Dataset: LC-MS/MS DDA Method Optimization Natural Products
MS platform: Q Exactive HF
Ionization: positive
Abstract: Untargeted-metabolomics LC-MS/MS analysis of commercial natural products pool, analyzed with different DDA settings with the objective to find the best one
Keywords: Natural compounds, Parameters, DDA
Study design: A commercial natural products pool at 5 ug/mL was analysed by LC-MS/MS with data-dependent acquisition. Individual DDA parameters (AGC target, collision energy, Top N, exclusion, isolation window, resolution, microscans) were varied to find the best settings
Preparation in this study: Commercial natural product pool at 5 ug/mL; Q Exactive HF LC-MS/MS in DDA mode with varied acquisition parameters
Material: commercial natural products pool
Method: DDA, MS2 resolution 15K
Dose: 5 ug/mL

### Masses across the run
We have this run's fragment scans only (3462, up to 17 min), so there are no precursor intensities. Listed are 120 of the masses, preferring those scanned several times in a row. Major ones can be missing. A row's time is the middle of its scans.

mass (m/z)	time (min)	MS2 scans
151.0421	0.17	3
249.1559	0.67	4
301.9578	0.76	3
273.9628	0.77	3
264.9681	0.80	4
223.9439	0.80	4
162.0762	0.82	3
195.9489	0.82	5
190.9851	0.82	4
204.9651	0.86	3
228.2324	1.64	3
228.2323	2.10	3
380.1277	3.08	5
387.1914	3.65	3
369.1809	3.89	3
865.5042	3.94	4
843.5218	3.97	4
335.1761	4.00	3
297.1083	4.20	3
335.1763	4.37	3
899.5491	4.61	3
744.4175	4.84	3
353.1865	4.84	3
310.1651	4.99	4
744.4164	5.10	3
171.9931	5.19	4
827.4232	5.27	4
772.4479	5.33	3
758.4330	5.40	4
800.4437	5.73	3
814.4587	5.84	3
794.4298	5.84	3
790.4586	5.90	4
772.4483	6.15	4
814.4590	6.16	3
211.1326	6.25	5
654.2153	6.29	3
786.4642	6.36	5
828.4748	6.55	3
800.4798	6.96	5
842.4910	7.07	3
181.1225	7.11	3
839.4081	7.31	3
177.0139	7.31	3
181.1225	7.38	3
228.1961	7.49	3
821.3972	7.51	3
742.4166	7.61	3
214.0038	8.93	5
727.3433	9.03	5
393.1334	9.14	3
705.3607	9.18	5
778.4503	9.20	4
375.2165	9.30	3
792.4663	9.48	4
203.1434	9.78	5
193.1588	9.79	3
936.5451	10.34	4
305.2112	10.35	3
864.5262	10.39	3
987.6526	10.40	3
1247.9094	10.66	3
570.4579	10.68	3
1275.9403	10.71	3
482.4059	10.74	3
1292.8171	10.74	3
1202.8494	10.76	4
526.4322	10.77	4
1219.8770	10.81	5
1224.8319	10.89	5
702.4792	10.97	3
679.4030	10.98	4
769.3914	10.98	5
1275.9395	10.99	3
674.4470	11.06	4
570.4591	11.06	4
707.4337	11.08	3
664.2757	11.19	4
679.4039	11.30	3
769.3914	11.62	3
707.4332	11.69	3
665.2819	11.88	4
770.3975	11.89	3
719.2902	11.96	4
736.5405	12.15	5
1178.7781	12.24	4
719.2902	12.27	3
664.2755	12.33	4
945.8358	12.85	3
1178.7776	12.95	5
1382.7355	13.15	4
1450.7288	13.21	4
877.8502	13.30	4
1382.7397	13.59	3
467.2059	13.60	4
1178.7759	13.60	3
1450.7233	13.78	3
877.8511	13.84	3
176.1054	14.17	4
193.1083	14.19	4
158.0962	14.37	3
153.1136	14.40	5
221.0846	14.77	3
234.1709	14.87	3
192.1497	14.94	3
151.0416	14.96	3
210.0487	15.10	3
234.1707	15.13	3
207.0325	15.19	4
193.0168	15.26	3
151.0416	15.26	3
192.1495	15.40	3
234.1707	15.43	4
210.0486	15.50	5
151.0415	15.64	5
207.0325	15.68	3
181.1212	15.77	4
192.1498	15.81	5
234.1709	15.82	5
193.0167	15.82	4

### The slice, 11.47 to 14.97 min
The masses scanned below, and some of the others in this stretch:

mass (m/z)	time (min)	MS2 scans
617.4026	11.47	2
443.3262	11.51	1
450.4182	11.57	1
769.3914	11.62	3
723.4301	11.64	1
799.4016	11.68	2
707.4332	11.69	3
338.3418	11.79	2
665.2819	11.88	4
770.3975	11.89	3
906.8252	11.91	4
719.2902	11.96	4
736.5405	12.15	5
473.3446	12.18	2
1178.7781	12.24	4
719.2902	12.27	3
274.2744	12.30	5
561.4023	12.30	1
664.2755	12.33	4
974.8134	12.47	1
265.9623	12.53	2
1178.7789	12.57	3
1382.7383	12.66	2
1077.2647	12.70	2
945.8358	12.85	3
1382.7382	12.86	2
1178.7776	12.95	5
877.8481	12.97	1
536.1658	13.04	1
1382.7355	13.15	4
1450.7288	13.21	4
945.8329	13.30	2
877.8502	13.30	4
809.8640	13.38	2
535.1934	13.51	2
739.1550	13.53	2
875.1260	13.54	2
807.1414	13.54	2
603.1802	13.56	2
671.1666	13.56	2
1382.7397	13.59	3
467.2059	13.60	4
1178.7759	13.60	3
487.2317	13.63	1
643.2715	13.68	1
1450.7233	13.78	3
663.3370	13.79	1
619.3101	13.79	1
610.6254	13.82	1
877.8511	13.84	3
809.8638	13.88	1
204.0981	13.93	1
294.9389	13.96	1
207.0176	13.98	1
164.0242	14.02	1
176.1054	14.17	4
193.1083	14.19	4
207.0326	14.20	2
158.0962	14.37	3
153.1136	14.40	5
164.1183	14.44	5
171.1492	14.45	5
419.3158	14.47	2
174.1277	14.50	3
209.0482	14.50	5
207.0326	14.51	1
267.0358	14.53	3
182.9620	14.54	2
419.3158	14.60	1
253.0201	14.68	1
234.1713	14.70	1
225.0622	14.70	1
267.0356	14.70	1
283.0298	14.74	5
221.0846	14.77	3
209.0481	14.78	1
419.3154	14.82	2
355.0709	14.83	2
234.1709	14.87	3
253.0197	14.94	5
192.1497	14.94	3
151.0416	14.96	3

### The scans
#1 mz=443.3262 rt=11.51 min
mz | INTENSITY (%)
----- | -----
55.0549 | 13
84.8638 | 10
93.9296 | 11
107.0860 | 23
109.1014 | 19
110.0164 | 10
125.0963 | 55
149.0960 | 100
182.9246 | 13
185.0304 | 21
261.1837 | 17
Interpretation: Low-mass fragments fit 149.0960 C10H13O+, 125.0963 C8H13O+, 109.1014 C8H13+, 107.0860 C8H11+, 55.0549 C4H7+.

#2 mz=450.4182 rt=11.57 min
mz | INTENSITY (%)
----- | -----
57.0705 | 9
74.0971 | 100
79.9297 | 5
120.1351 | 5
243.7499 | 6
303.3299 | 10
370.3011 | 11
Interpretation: Low-mass fragments fit 74.0971 C4H12N+, 57.0705 C4H9+.

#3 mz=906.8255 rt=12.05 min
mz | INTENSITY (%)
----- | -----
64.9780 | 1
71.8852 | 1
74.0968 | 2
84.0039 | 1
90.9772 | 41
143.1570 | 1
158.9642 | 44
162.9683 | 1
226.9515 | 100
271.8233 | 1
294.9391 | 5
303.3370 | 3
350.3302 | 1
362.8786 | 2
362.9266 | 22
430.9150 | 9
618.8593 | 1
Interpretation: Likely salt cluster ion. This scan alone may not settle the call.

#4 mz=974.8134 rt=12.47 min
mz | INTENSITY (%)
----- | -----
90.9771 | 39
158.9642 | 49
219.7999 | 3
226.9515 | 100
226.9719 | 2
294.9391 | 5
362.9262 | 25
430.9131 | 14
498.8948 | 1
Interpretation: Likely salt cluster ion.

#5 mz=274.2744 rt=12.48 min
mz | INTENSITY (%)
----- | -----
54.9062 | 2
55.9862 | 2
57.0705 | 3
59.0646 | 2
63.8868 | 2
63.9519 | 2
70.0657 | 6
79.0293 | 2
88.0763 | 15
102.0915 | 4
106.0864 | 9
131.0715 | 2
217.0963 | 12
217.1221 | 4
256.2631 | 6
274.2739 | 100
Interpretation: [M+H]+ of C16H35NO2; a weak lead is Lauryldiethanolamine, CCCCCCCCCCCCN(CCO)CCO or something close to it.
Peak formulas, by exact mass: 274.2739 C16H36NO2+ precursor; 256.2631 C16H34NO+ (H2O lost); 106.0864 C4H12NO2+; 102.0915 C5H12NO+; 88.0763 C4H10NO+; 70.0657 C4H8N+; 57.0705 C4H9+
Chance of each structure: Lauryldiethanolamine, CCCCCCCCCCCCN(CCO)CCO as [M+H]+: 0.33; Palmitic acid, CCCCCCCCCCCCCCCC(=O)O as [M+NH4]+: 0.30; not listed: 0.37

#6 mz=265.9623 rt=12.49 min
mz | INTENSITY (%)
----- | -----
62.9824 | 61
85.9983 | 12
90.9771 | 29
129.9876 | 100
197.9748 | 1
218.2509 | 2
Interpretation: Likely inorganic or metal-containing ion.

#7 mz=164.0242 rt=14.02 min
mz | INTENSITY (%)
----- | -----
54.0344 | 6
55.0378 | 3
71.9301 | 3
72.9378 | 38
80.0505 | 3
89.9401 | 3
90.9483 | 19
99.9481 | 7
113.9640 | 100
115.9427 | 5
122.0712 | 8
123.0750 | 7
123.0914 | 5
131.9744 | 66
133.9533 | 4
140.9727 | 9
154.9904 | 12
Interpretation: Likely inorganic or metal-containing ion.

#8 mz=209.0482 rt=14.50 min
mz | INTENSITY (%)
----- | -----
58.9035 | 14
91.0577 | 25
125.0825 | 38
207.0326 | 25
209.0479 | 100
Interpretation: Likely metal adduct ion. This scan alone may not settle the call.

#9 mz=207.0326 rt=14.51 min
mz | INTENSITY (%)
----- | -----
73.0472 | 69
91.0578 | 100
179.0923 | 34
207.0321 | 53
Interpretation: Likely metal adduct ion. This scan alone may not settle the call.

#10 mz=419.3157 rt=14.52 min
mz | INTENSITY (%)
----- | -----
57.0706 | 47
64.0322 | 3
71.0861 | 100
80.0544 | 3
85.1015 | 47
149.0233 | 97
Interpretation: Ion C26H43O4+, likely [M+H]+ of C26H42O4; structure open.
Peak formulas, by exact mass: 149.0233 C8H5O3+; 85.1015 C6H13+; 71.0861 C5H11+; 57.0706 C4H9+

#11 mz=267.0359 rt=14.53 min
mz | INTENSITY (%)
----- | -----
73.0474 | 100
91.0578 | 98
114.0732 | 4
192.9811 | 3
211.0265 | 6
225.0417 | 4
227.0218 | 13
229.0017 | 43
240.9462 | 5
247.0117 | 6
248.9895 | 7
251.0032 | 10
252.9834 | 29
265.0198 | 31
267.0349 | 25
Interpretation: Likely metal adduct ion. This scan alone may not settle the call.

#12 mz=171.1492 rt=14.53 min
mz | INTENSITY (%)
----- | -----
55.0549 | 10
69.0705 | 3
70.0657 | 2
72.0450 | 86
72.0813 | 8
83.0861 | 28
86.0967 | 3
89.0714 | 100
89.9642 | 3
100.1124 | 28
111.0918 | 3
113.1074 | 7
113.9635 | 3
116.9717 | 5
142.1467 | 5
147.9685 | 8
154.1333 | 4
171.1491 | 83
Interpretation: Ion C9H19N2O+, likely [M+H]+ of C9H18N2O; structure open.
Peak formulas, by exact mass: 171.1491 C9H19N2O+ precursor; 113.1074 C6H13N2+ (C3H6O lost); 100.1124 C6H14N+ (C3H5NO lost); 89.0714 C3H9N2O+ (C6H10 lost); 83.0861 C6H11+ (C3H8N2O lost); 72.0813 C4H10N+ (C5H9NO lost); 72.0450 C3H6NO+ (C6H13N lost); 55.0549 C4H7+
Chance of each structure for C9H18N2O [M+H]+: 3-Cyclohexyl-1,1-dimethylurea, CN(C)C(=O)NC1CCCCC1: 0.15; not listed: 0.85

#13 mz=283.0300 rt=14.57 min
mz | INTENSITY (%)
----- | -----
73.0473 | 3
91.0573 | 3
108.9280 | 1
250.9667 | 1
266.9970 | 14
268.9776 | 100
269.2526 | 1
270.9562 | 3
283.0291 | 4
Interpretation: Likely inorganic or metal-containing ion.

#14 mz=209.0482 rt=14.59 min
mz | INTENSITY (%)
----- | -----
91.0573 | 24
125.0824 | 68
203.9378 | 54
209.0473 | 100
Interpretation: Likely metal adduct ion. This scan alone may not settle the call.

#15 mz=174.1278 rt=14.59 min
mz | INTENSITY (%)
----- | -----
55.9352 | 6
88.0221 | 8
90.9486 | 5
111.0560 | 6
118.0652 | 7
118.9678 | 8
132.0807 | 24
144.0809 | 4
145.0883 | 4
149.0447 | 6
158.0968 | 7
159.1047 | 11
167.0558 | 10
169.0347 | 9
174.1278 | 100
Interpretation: [M+H]+ of C12H15N, probably 2,2,4-Trimethyl-1,2-dihydroquinoline, CC1=CC(C)(C)Nc2ccccc21.

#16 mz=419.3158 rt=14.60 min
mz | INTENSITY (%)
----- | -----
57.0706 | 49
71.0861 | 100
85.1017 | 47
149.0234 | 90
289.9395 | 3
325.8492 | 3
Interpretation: Ion C26H43O4+, likely [M+H]+ of C26H42O4; structure open.
Peak formulas, by exact mass: 149.0234 C8H5O3+; 85.1017 C6H13+; 71.0861 C5H11+; 57.0706 C4H9+

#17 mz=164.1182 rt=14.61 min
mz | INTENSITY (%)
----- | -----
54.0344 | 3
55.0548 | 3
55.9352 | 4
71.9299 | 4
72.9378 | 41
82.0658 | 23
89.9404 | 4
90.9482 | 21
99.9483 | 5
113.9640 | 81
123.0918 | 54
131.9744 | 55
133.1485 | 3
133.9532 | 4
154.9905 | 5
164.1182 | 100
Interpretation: Composition C9H14N3+; not identified further. This scan alone may not settle the call. Much of the strong signal is not assigned to this ion.

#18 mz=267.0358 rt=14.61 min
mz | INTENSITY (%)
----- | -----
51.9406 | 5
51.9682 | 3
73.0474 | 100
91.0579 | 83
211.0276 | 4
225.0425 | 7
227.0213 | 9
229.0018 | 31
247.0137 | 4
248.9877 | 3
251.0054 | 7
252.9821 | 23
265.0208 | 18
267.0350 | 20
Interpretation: Likely inorganic or metal-containing ion. This scan alone may not settle the call.

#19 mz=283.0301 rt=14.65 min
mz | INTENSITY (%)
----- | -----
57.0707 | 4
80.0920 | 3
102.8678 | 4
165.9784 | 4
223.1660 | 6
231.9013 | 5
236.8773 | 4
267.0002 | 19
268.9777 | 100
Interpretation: Likely inorganic or metal-containing ion.

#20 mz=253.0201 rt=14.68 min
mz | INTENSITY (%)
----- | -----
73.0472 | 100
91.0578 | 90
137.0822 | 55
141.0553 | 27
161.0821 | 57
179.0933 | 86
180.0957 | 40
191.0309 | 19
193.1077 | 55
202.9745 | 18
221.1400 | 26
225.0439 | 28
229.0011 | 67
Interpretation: Reads as iron adduct ion (FeC7H17O4S+). This scan alone may not settle the call.

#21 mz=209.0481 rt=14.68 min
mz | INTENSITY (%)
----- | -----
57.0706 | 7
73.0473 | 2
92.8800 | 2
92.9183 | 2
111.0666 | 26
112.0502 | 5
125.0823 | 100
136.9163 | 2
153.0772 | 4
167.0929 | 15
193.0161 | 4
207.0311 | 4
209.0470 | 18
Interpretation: Likely metal adduct ion. This scan alone may not settle the call.

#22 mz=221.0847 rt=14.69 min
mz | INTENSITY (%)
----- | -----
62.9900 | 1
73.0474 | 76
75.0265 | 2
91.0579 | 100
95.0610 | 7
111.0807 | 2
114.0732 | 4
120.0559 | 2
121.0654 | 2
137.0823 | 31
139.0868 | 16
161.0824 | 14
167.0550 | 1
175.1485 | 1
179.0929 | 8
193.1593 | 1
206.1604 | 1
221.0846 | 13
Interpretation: Likely metal adduct ion.

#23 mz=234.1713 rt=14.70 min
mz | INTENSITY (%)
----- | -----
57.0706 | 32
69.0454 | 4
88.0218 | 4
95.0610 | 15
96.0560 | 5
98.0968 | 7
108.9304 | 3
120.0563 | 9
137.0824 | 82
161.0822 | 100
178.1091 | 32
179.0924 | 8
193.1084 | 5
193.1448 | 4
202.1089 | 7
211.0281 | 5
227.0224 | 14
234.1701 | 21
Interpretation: Ion C12H20N5+, likely [M+H]+ of C12H19N5; structure open.
Peak formulas, by exact mass: 234.1701 C12H20N5+ precursor; 178.1091 C8H12N5+ (C4H8 lost); 161.0822 C8H9N4+ (C4H11N lost); 137.0824 C6H9N4+ (C6H11N lost); 120.0563 C6H6N3+; 98.0968 C6H12N+; 96.0560 C4H6N3+; 95.0610 C5H7N2+; 69.0454 C3H5N2+; 57.0706 C4H9+

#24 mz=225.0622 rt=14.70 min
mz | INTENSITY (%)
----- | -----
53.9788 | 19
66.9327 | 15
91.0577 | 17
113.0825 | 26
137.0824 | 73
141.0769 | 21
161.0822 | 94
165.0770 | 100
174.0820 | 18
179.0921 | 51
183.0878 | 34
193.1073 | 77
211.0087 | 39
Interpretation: Low-mass fragments fit 137.0824 C6H9N4+.

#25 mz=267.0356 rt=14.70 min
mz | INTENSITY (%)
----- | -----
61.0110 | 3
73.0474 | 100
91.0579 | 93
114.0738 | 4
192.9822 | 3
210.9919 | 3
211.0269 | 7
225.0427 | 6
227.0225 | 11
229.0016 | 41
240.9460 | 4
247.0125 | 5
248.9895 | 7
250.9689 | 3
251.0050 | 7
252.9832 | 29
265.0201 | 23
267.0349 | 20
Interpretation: Likely inorganic or metal-containing ion. This scan alone may not settle the call.

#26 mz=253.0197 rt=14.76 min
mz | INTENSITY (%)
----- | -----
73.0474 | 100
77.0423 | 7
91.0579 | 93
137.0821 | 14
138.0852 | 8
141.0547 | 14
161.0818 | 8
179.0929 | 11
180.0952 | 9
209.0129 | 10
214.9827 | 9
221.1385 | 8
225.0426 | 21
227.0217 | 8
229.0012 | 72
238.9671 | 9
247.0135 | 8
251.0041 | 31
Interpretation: Reads as iron adduct ion (FeC7H17O4S+).

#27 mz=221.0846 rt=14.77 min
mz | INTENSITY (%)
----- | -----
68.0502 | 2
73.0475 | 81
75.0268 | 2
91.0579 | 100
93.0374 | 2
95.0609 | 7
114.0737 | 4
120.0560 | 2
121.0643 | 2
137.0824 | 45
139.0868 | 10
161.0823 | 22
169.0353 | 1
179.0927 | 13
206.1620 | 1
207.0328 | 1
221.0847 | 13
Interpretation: Likely metal adduct ion.

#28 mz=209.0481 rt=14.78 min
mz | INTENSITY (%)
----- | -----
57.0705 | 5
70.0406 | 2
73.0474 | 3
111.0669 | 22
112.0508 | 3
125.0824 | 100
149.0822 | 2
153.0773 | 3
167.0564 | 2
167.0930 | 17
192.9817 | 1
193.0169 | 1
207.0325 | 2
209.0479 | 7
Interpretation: Likely siloxane background ion. This scan alone may not settle the call.

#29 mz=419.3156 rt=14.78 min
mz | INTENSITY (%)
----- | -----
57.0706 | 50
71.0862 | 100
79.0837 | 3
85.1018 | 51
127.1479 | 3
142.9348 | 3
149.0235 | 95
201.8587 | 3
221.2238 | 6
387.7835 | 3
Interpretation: Ion C26H43O4+, likely [M+H]+ of C26H42O4; structure open.
Peak formulas, by exact mass: 149.0235 C8H5O3+; 85.1018 C6H13+; 71.0862 C5H11+; 57.0706 C4H9+

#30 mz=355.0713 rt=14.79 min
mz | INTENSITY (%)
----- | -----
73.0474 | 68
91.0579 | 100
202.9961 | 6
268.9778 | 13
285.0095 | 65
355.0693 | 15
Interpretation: Likely siloxane background ion.

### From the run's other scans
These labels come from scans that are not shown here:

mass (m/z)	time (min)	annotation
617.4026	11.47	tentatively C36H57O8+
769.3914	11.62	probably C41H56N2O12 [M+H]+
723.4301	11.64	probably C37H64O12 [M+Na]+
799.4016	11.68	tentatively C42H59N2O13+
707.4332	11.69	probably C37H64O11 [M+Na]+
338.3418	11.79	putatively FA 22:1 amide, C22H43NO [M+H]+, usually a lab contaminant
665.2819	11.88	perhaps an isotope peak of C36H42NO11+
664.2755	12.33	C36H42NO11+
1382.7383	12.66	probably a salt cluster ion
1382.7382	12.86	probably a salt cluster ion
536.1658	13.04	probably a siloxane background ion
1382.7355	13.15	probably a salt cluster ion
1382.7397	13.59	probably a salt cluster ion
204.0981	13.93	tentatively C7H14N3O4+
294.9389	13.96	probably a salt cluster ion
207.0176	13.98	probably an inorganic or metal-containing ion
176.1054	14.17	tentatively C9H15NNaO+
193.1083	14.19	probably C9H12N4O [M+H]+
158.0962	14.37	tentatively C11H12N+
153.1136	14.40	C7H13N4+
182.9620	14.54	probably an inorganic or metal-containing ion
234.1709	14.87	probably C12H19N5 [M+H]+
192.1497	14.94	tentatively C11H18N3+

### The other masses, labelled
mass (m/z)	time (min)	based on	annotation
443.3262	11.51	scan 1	unlabelled
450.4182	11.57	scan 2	unlabelled
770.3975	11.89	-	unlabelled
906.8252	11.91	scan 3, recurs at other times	probably a salt cluster ion (perhaps background, or a peak's tail)
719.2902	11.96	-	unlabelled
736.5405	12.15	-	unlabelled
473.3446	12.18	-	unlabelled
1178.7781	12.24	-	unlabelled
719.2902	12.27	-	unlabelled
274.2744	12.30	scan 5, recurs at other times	tentatively Lauryldiethanolamine or an isomer, C16H35NO2 [M+H]+, usually a lab contaminant (perhaps background, or a peak's tail)
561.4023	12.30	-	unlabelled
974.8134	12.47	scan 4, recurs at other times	probably a salt cluster ion (perhaps background, or a peak's tail)
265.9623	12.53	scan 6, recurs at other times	probably an inorganic or metal-containing ion (perhaps background, or a peak's tail)
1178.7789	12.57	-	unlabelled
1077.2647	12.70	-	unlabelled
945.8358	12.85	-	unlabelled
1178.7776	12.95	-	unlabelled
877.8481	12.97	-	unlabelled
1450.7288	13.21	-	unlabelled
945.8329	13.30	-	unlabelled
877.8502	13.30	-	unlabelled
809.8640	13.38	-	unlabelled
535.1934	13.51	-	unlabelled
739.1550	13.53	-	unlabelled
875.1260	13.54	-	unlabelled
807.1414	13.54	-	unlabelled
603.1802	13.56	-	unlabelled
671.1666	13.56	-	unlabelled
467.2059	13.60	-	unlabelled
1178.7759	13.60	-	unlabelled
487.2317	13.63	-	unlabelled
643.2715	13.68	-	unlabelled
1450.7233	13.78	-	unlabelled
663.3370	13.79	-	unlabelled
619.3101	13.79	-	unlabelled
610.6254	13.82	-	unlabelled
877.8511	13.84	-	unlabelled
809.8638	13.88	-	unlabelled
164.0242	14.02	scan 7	probably an inorganic or metal-containing ion
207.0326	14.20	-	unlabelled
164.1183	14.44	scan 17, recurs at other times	probably C9H14N3+ (the spectrum may be mixed) (perhaps background, or a peak's tail)
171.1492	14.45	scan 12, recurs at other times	probably C9H18N2O [M+H]+ (perhaps background, or a peak's tail)
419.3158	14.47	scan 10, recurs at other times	probably C26H42O4 [M+H]+ (perhaps background, or a peak's tail)
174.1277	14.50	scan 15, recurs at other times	likely 2,2,4-Trimethyl-1,2-dihydroquinoline, C12H15N [M+H]+, usually a lab contaminant (perhaps background, or a peak's tail)
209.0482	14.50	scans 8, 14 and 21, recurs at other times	probably a metal adduct ion (perhaps background, or a peak's tail)
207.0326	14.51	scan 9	probably a metal adduct ion
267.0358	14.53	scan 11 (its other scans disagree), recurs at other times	probably a metal adduct ion (perhaps background, or a peak's tail)
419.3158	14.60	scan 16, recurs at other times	probably C26H42O4 [M+H]+ (perhaps background, or a peak's tail)
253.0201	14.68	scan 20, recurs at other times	probably an iron adduct ion (perhaps background, or a peak's tail)
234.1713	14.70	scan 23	probably C12H19N5 [M+H]+
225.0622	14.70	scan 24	unlabelled
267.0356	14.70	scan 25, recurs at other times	probably an inorganic or metal-containing ion (perhaps background, or a peak's tail)
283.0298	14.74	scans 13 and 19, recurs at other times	probably an inorganic or metal-containing ion (perhaps background, or a peak's tail)
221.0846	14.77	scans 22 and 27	probably a metal adduct ion
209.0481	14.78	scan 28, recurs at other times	probably a siloxane background ion (perhaps background, or a peak's tail)
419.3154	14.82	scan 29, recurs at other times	probably C26H42O4 [M+H]+ (perhaps background, or a peak's tail)
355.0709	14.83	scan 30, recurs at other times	probably a siloxane background ion (perhaps background, or a peak's tail)
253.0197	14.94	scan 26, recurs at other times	probably an iron adduct ion (perhaps background, or a peak's tail)
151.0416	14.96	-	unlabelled